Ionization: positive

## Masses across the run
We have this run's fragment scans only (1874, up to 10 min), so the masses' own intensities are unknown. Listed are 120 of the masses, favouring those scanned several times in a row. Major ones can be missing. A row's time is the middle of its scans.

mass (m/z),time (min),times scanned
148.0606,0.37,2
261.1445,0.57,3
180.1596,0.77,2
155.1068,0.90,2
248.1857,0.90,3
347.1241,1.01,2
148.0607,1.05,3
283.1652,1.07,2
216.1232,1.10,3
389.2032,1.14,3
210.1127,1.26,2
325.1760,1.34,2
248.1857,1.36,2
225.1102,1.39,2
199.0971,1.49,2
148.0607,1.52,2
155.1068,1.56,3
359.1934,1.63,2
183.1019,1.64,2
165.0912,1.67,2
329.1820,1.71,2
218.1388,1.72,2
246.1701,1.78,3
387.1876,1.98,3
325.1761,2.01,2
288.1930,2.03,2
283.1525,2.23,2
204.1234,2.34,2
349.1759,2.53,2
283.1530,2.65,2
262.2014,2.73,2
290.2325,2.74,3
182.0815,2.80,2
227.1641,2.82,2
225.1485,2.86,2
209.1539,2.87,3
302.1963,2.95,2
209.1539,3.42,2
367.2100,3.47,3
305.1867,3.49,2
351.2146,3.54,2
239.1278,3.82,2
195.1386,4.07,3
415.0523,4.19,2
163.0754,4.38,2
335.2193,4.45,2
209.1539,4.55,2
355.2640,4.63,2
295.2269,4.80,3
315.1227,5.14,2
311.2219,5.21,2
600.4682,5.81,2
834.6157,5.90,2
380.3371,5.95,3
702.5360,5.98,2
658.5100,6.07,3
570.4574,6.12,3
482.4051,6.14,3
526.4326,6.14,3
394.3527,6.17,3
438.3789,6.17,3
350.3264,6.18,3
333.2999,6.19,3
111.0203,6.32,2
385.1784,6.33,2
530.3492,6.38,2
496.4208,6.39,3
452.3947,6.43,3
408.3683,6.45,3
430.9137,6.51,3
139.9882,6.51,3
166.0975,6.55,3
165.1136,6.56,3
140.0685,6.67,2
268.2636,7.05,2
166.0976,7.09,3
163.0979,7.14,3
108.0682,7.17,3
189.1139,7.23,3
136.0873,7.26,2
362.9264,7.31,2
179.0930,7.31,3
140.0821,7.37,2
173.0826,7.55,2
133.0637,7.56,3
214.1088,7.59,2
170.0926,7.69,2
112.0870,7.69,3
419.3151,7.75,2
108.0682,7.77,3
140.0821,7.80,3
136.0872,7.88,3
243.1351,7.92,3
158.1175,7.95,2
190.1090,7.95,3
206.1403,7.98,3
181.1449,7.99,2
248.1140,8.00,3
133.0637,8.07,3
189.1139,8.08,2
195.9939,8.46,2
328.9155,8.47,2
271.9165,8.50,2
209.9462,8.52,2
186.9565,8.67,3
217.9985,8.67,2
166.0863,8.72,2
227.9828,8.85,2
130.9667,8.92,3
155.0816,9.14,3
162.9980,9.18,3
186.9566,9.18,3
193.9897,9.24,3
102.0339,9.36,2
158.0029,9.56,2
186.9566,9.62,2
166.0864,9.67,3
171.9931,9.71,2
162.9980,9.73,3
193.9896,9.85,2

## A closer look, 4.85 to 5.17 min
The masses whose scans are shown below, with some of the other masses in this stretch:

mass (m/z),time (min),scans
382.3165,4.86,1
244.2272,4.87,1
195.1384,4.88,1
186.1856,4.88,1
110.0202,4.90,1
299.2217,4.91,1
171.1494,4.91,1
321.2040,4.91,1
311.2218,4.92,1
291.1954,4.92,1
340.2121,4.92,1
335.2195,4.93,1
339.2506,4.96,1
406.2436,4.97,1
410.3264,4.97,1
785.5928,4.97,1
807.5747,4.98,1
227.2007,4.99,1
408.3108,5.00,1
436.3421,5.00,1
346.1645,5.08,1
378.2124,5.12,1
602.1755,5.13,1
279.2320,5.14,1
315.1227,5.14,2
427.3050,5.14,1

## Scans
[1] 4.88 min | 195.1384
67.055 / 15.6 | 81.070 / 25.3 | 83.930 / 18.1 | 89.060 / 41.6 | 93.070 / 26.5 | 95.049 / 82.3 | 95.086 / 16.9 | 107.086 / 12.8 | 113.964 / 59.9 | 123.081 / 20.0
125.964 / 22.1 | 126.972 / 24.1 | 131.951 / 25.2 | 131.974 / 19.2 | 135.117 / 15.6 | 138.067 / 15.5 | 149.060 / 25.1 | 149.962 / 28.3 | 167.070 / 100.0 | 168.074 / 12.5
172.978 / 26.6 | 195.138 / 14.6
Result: Likely formula C12H18O2 ([M+H]+, ion C12H19O2+).

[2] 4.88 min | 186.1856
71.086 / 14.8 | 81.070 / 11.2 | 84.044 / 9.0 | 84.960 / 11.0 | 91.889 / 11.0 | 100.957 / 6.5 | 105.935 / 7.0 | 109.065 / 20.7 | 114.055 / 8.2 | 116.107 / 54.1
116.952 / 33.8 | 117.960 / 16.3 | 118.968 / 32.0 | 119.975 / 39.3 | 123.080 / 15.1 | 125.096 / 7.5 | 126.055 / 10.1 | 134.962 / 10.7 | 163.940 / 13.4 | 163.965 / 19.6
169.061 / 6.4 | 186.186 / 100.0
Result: Likely formula C11H23NO ([M+H]+, ion C11H24NO+). Much of the strong signal is not assigned to this ion.

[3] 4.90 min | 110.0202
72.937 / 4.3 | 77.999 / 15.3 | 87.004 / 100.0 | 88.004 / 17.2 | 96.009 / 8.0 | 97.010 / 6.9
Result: Reads as inorganic or metal-containing ion. (p = 0.91)

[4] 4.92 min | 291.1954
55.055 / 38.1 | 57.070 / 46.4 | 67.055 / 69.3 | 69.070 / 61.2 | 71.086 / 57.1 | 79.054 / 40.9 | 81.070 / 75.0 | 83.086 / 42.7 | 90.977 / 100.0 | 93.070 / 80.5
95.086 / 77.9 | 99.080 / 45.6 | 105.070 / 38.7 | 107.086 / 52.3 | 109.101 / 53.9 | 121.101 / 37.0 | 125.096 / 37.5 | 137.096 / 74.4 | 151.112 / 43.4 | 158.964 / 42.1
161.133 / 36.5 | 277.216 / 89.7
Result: Composition C18H27O3+; not identified further. (p = 0.93).
Annotated peaks: 161.133 C12H17+ loss of C6H10O3; 151.112 C10H15O+ loss of C8H12O2; 137.096 C9H13O+ loss of C9H14O2; 125.096 C8H13O+ loss of C10H14O2; 121.101 C9H13+ loss of C9H14O3; 109.101 C8H13+ loss of C10H14O3; 107.086 C8H11+ loss of C10H16O3; 105.070 C8H9+ loss of C10H18O3; 99.080 C6H11O+ loss of C12H16O2; 95.086 C7H11+ loss of C11H16O3; 93.070 C7H9+ loss of C11H18O3; 83.086 C6H11+; 81.070 C6H9+; 79.054 C6H7+; 71.086 C5H11+; 69.070 C5H9+; 67.055 C5H7+; 57.070 C4H9+; 55.055 C4H7+

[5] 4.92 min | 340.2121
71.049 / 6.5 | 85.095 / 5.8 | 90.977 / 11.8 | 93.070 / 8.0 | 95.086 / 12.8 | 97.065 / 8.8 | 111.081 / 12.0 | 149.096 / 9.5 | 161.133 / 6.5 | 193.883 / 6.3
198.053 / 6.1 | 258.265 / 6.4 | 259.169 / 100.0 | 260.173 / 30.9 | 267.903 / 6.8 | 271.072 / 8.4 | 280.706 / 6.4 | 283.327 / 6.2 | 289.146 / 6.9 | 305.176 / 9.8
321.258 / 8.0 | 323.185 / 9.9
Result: Tentative composition C18H30NO5+. (p = 0.87).
Annotated peaks: 323.185 C18H27O5+ loss of NH3; 259.169 C17H23O2+; 161.133 C12H17+ loss of C6H13NO5; 149.096 C10H13O+ loss of C8H17NO4; 111.081 C7H11O+; 97.065 C6H9O+; 95.086 C7H11+; 93.070 C7H9+; 71.049 C4H7O+

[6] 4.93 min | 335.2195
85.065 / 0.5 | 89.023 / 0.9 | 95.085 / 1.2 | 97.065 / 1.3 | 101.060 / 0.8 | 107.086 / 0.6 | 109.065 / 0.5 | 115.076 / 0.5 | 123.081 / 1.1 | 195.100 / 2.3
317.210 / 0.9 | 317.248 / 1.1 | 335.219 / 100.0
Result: Tentative composition C18H32NaO4+. (p = 0.79).
Annotated peaks: 335.219 precursor; 317.210 C18H30NaO3+ loss of H2O; 195.100 C9H16NaO3+ loss of C9H16O; 123.081 C8H11O+; 115.076 C6H11O2+; 109.065 C7H9O+; 107.086 C8H11+; 101.060 C5H9O2+; 97.065 C6H9O+; 95.085 C7H11+; 89.023 C3H5O3+; 85.065 C5H9O+

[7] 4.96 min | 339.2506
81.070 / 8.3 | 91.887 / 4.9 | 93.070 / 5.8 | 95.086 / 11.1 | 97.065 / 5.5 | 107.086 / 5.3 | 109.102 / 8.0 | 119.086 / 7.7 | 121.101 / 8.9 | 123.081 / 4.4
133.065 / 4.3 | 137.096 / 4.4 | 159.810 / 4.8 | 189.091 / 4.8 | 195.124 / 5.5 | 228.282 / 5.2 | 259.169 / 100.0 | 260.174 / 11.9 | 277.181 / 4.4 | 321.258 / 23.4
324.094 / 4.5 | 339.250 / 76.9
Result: Tentative composition C18H36NaO4+. A better scan would help confirm this.

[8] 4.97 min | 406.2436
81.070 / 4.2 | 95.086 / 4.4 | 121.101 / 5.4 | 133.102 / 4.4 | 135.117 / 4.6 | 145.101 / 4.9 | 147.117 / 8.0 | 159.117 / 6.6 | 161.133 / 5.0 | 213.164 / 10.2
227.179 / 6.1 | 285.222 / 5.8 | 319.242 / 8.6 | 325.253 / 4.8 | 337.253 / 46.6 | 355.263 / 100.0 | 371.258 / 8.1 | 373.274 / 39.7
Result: Tentative composition C19H36NO8+. A better scan would help confirm this. Much of the strong signal is not assigned to this ion.

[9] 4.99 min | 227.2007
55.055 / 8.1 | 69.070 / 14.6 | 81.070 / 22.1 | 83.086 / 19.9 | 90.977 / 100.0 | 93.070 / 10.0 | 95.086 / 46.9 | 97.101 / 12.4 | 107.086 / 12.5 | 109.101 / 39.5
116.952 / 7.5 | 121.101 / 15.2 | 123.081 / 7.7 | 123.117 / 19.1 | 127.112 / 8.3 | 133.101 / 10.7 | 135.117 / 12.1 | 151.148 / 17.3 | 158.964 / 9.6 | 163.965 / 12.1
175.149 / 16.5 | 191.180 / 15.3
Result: Likely formula C14H26O2 ([M+H]+, ion C14H27O2+). (p = 0.95).
Annotated peaks: 191.180 C14H23+ loss of 2 H2O; 175.149 C13H19+; 151.148 C11H19+ loss of C3H8O2; 127.112 C8H15O+ loss of C6H12O; 123.117 C9H15+ loss of C5H12O2; 123.081 C8H11O+; 121.101 C9H13+; 109.101 C8H13+ loss of C6H14O2; 107.086 C8H11+; 97.101 C7H13+ loss of C7H14O2; 95.086 C7H11+ loss of C7H16O2; 93.070 C7H9+; 83.086 C6H11+ loss of C8H16O2; 81.070 C6H9+ loss of C8H18O2; 69.070 C5H9+ loss of C9H18O2; 55.055 C4H7+ loss of C10H20O2

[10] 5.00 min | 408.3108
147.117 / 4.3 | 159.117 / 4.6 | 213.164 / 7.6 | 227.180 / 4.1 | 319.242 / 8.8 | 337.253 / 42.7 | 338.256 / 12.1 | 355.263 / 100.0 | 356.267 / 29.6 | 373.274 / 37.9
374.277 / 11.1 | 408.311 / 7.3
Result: [M+NH4]+ of C24H38O4; a weak lead is 7alpha-hydroxy-3-oxo-5beta-cholan-24-oate, CC(CCC(=O)O)C1CCC2C3C(O)CC4CC(=O)CCC4(C)C3CCC12C or something close to it. (p = 0.68). Likely class: Steroids and steroid derivatives.
Annotated peaks: 408.311 precursor; 373.274 C24H37O3+ loss of H2O + NH3; 355.263 C24H35O2+ loss of 2 H2O + NH3; 337.253 C24H33O+; 319.242 C24H31+; 213.164 C16H21+; 159.117 C12H15+; 147.117 C11H15+

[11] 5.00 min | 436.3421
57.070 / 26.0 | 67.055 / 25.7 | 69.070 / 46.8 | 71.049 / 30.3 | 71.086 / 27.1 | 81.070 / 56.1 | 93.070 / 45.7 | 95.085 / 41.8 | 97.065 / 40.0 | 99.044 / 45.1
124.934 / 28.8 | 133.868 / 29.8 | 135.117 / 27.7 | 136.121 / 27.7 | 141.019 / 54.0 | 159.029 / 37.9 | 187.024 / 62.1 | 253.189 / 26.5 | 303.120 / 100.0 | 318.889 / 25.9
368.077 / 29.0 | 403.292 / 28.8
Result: Tentative composition C26H46NO4+. (p = 0.86). Likely class: Steroids and steroid derivatives.
Annotated peaks: 141.019 C6H5O4+; 135.117 C10H15+; 99.044 C5H7O2+; 97.065 C6H9O+; 95.085 C7H11+; 93.070 C7H9+; 81.070 C6H9+; 71.086 C5H11+; 71.049 C4H7O+; 69.070 C5H9+; 67.055 C5H7+; 57.070 C4H9+

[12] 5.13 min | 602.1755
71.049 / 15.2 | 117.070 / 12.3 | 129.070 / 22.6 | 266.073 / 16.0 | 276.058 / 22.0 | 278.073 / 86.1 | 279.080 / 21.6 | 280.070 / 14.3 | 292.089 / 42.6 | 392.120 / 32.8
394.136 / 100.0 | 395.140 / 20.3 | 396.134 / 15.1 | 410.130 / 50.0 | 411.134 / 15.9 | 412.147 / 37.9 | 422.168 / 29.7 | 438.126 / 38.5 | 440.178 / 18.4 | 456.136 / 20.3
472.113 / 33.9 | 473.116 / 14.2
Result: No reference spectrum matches. No formula scored well. Low-mass fragments fit 129.070 C10H9+, 117.070 C9H9+, 71.049 C4H7O+.

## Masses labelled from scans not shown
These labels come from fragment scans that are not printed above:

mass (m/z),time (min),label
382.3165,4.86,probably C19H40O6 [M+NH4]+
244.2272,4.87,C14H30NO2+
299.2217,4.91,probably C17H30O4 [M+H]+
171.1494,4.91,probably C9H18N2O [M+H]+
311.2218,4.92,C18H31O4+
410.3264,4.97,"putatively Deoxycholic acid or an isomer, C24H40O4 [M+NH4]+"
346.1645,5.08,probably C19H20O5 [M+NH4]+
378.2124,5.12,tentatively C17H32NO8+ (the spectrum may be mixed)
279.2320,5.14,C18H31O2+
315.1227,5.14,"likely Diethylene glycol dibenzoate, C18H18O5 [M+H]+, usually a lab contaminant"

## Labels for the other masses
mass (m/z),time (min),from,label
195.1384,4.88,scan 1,probably C12H18O2 [M+H]+
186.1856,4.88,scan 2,probably C11H23NO [M+H]+ (the spectrum may be mixed)
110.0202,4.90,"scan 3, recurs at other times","probably an inorganic or metal-containing ion (perhaps background, or a peak's tail)"
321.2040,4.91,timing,probably [M+Na]+ of the molecule that gives 299.2217 (C17H30O4)
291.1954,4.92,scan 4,C18H27O3+
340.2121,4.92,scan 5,tentatively C18H30NO5+
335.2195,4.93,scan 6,tentatively C18H32NaO4+
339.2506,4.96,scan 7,tentatively C18H36NaO4+
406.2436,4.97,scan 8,tentatively C19H36NO8+ (the spectrum may be mixed)
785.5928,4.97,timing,probably [2M+H]+ of the molecule that gives 410.3264 (putatively Deoxycholic acid or an isomer)
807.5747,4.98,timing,probably [2M+Na]+ of the molecule that gives 410.3264 (putatively Deoxycholic acid or an isomer)
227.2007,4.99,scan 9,probably C14H26O2 [M+H]+
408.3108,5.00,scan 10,"tentatively 7alpha-hydroxy-3-oxo-5beta-cholan-24-oate or an isomer, C24H38O4 [M+NH4]+"
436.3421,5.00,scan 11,tentatively C26H46NO4+
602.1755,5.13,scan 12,unknown
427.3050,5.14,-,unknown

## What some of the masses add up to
- At 4.91 min, 2 masses probably come from one molecule, C17H30O4: 299.2217 [M+H]+ and 321.2040 [M+Na]+.
- At 4.97 min, 3 masses probably come from one molecule, putatively Deoxycholic acid or an isomer (C24H40O4): 410.3264 [M+NH4]+, 785.5928 [2M+H]+ and 807.5747 [2M+Na]+.